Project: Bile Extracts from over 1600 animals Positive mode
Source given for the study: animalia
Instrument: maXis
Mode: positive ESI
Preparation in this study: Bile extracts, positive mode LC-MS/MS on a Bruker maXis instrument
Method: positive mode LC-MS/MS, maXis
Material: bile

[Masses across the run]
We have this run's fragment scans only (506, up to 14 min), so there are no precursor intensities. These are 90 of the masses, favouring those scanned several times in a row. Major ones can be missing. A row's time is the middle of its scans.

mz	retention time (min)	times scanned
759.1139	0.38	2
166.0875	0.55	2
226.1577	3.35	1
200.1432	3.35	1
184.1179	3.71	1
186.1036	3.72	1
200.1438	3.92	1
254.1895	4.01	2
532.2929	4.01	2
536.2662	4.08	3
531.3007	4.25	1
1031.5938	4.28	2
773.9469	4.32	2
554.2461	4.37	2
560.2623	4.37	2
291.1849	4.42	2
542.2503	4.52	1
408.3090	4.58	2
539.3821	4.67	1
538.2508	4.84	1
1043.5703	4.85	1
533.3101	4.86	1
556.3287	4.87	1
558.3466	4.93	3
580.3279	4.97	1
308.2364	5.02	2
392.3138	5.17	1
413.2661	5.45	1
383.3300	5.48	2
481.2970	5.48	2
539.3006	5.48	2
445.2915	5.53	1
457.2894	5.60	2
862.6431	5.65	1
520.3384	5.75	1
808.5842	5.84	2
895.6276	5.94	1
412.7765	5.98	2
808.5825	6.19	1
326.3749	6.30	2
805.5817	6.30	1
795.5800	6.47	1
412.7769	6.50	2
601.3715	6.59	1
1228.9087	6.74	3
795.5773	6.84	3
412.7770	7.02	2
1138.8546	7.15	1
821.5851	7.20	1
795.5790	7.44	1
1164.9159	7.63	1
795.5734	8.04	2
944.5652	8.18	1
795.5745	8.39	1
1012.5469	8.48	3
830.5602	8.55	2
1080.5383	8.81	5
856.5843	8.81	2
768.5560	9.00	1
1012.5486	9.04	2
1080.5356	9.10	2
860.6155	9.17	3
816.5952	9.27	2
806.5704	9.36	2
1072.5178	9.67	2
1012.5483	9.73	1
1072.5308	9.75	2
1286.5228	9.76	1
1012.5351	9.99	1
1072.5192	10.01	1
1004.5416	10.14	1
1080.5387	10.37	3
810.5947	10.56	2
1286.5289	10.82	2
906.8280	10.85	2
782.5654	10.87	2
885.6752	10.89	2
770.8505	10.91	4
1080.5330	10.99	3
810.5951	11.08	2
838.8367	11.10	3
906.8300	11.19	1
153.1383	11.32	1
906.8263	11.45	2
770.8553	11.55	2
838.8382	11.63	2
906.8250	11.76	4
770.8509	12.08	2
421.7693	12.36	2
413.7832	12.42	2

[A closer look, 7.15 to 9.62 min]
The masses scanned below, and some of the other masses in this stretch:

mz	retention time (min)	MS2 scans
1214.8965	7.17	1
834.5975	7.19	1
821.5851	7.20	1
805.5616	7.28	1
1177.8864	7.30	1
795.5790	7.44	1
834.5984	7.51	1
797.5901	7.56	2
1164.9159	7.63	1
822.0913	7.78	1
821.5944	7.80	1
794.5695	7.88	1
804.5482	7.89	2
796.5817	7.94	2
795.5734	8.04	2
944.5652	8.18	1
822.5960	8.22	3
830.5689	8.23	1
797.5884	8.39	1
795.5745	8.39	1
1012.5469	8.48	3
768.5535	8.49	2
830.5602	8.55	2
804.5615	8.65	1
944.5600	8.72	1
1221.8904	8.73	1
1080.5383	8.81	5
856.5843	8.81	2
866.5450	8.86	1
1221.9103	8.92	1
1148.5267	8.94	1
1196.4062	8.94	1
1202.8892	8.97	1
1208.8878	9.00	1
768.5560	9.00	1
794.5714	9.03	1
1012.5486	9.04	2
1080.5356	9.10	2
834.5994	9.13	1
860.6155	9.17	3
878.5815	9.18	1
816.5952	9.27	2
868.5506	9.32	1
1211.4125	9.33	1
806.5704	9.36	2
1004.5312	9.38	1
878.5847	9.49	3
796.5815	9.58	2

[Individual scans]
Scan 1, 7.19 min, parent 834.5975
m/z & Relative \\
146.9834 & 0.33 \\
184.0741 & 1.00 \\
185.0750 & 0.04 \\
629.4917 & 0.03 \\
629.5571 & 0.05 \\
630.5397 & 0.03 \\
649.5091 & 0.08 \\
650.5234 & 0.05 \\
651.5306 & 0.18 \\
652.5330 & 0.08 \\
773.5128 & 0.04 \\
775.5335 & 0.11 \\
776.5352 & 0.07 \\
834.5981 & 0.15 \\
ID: Ion C48H85NO8P+, likely [M+H]+ of C48H84NO8P; structure open. (p = 0.83) Class: Glycerophospholipids. A better scan would help confirm this.

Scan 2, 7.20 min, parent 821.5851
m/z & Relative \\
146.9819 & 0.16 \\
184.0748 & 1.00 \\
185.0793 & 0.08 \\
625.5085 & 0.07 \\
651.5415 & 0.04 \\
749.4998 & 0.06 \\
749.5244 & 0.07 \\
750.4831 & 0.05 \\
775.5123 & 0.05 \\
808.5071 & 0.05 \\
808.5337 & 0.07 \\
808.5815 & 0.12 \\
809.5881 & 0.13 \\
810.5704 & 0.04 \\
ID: Ion formula probably C46H82N2O8P+. This ion alone may not settle the call. (p = 0.57).
Annotated peaks:
184.0748 = C12H10NO+
749.5244 = C42H74N2O7P+

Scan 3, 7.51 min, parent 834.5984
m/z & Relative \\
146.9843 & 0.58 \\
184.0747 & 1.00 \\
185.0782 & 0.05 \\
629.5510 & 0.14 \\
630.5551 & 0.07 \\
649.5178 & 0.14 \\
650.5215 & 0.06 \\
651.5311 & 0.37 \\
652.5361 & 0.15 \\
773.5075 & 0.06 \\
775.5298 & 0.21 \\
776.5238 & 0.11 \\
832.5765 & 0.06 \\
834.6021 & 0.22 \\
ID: Likely the lipid PC 40:6 (C48H84NO8P, [M+H]+). A better scan would help confirm this. (p = 0.70).
Annotated peaks:
629.5510 = C41H73O4+
775.5298 = C45H76O8P+
776.5238 = C44H75NO8P+
834.6021 = precursor

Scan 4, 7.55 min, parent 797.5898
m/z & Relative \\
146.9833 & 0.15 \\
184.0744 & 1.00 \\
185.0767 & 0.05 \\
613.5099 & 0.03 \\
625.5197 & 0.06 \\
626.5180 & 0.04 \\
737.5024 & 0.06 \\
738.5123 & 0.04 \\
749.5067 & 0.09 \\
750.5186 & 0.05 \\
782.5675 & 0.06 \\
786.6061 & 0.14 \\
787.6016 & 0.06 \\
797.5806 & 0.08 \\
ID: Ion formula probably C45H83NO8P+.

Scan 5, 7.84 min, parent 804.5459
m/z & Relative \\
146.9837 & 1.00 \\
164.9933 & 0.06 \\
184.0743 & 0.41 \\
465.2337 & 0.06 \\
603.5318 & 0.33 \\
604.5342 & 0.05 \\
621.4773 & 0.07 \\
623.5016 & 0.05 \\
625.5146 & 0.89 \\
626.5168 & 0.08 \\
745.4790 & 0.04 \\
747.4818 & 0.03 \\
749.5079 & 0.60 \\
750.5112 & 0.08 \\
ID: Ion formula probably C44H80NNaO8P+. (p = 0.51). Class: Glycerophospholipids.
Annotated peaks:
465.2337 = C23H39NaO6P+

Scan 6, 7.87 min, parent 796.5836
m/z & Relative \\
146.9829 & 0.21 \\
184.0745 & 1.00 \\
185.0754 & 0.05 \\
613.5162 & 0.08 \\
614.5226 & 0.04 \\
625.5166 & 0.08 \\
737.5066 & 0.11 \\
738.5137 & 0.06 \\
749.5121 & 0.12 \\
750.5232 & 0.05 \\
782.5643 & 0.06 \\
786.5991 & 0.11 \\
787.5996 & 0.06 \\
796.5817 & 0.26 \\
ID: Ion C45H83NO8P+, likely [M+H]+ of C45H82NO8P; structure open. (p = 0.85).
Annotated peaks:
613.5162 = C40H69O4+
614.5226 = C36H73NO4P+
737.5066 = C42H74O8P+
782.5643 = C44H81NO8P+
796.5817 = precursor

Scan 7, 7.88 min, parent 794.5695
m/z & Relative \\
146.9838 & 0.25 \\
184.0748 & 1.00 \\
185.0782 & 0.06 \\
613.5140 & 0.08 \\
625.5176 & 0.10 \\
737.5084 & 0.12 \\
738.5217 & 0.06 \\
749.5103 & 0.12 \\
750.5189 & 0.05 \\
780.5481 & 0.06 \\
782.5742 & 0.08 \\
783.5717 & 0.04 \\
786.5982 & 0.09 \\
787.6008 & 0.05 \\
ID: Ion formula probably C45H81NO8P+.
Annotated peaks:
184.0748 = C12H10NO+
737.5084 = C42H74O8P+
749.5103 = C43H74O8P+
780.5481 = C44H79NO8P+

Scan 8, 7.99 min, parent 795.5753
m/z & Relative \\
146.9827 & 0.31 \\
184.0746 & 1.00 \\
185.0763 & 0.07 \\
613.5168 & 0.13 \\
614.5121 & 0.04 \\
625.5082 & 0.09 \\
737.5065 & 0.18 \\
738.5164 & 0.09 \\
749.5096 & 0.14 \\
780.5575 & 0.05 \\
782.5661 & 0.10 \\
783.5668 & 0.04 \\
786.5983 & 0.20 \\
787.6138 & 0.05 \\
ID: Ion formula probably C45H81NO8P+.

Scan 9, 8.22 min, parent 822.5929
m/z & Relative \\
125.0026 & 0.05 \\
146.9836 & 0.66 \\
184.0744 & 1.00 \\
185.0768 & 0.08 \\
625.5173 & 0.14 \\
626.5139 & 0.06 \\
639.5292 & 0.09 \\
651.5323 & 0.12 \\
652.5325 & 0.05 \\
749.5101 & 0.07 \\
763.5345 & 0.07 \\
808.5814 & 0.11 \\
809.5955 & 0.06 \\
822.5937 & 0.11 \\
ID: Ion formula probably C47H85NO8P+.
Annotated peaks:
652.5325 = C42H70NO4+
749.5101 = C43H74O8P+
808.5814 = C46H83NO8P+
822.5937 = precursor

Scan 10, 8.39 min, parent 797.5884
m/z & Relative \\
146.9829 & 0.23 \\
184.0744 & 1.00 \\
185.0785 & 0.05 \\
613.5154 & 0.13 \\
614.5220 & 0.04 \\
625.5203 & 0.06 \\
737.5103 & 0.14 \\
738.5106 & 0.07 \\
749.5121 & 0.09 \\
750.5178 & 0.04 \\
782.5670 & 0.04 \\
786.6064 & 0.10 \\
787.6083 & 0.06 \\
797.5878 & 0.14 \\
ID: Ion formula probably C45H83NO8P+.

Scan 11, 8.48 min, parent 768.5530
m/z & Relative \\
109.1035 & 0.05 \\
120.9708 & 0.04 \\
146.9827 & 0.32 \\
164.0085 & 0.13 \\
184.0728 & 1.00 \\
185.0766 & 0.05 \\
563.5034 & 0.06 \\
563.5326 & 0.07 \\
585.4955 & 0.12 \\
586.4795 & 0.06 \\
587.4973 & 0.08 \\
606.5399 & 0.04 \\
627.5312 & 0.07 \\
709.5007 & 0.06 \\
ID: Ion formula probably C43H79NO8P+. (p = 0.84). Class: Glycerophospholipids.
Annotated peaks:
184.0728 = C5H15NO4P+
563.5034 = C36H67O4+
586.4795 = C37H64NO4+
627.5312 = C41H71O4+

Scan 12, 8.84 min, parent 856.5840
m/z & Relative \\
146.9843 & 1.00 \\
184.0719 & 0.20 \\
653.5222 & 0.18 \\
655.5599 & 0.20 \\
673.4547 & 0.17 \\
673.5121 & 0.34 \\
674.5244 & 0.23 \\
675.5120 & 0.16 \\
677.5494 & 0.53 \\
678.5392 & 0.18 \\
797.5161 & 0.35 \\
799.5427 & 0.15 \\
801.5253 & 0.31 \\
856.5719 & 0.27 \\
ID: A weak lead: PC 40:6, C48H84NO8P, [M+Na]+. A better scan would help confirm this. (p = 0.52)

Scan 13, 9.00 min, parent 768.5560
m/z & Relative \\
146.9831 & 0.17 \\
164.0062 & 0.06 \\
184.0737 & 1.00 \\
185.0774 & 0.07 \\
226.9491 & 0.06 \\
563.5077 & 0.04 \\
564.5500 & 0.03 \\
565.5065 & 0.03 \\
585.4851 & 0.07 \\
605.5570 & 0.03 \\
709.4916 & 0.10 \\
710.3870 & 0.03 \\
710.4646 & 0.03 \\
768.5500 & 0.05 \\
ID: Ion formula probably C43H79NO8P+.
Annotated peaks:
184.0737 = C5H15NO4P+
585.4851 = C38H65O4+
768.5500 = precursor

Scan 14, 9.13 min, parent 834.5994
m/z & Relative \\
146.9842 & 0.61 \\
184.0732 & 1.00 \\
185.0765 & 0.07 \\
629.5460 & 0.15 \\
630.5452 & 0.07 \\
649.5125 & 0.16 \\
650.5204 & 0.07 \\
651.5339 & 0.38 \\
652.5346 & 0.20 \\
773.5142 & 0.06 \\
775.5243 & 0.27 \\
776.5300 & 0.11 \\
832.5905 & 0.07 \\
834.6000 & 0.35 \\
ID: A weak lead: PC 40:6, C48H84NO8P, [M+H]+. A better scan would help confirm this. (p = 0.70).
Annotated peaks:
184.0732 = C5H15NO4P+
630.5452 = C40H72NO4+
650.5204 = C39H73NO4P+
775.5243 = C45H76O8P+
834.6000 = precursor

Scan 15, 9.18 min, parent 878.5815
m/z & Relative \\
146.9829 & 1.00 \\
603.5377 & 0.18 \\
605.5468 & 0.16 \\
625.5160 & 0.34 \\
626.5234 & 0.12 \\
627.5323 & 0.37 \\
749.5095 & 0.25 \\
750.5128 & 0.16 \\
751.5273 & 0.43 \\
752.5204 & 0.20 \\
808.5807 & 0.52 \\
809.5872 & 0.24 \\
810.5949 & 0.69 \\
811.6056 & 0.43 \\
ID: Ion formula probably C47H86NNaO10P+. This ion alone may not settle the call. (p = 0.77).
Annotated peaks:
603.5377 = C39H71O4+

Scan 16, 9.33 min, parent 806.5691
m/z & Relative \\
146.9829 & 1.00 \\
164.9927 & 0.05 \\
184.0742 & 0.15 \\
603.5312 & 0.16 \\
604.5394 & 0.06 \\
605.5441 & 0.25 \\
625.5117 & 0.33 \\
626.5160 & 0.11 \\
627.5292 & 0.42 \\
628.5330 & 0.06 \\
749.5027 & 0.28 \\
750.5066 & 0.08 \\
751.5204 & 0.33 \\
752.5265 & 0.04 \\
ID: Likely the lipid PC 38:6 (C46H80NO8P, [M+H]+). (p = 0.75).
Annotated peaks:
603.5312 = C39H71O4+
751.5204 = C43H76O8P+

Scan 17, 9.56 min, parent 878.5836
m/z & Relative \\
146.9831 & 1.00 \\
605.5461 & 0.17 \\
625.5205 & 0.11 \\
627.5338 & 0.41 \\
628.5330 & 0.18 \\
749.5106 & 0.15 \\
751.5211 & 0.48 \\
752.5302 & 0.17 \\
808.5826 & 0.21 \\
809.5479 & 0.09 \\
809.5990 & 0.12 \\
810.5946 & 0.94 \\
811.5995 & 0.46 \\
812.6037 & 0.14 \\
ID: Ion formula probably C47H86NNaO10P+. This ion alone may not settle the call. (p = 0.75)

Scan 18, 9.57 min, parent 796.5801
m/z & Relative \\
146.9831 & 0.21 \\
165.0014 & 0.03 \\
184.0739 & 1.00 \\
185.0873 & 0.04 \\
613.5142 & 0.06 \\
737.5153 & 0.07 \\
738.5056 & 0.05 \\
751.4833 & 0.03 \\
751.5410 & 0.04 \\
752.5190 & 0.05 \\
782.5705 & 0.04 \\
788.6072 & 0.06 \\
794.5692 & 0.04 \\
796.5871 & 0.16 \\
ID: Ion formula probably C45H83NO8P+.
Annotated peaks:
737.5153 = C42H74O8P+
738.5056 = C41H73NO8P+
752.5190 = C42H75NO8P+
782.5705 = C44H81NO8P+
796.5871 = precursor

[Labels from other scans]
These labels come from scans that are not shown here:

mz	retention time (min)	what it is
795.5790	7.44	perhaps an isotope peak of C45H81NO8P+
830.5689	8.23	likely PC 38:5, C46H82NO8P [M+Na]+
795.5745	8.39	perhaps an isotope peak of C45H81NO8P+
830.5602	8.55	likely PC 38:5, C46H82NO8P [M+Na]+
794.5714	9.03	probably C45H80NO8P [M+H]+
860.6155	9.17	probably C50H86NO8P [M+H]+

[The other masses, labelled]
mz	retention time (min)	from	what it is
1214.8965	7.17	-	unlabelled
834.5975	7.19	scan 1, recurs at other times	probably C48H84NO8P [M+H]+ (perhaps background, or a peak's tail)
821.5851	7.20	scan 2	tentatively C46H82N2O8P+
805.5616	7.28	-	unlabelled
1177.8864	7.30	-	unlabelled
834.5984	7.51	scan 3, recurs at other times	likely PC 40:6, C48H84NO8P [M+H]+ (perhaps background, or a peak's tail)
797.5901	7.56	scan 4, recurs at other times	perhaps an isotope peak of C45H83NO8P+ (perhaps background, or a peak's tail)
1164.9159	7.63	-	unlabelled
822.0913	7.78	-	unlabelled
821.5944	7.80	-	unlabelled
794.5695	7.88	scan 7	tentatively C45H81NO8P+
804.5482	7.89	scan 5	tentatively C44H80NNaO8P+
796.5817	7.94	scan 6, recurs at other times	probably C45H82NO8P [M+H]+ (perhaps background, or a peak's tail)
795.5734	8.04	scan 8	perhaps an isotope peak of C45H81NO8P+
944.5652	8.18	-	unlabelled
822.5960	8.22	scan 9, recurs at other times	tentatively C47H85NO8P+ (perhaps background, or a peak's tail)
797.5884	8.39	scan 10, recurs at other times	perhaps an isotope peak of C45H83NO8P+ (perhaps background, or a peak's tail)
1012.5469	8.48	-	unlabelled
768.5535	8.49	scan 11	tentatively C43H79NO8P+
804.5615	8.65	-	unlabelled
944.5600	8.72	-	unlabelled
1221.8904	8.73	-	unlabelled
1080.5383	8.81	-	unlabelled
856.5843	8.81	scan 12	tentatively PC 40:6, C48H84NO8P [M+Na]+
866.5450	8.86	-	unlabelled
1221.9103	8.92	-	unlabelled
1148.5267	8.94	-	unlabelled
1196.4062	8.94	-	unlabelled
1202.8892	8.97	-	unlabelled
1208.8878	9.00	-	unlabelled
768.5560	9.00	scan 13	tentatively C43H79NO8P+
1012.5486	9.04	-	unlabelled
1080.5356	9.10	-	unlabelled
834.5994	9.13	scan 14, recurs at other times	tentatively PC 40:6, C48H84NO8P [M+H]+ (perhaps background, or a peak's tail)
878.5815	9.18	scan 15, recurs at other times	tentatively C47H86NNaO10P+ (perhaps background, or a peak's tail)
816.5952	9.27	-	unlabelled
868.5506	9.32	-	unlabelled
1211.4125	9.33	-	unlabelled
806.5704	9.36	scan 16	likely PC 38:6, C46H80NO8P [M+H]+
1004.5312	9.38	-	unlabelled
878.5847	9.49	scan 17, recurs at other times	tentatively C47H86NNaO10P+ (perhaps background, or a peak's tail)
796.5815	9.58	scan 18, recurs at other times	tentatively C45H83NO8P+ (perhaps background, or a peak's tail)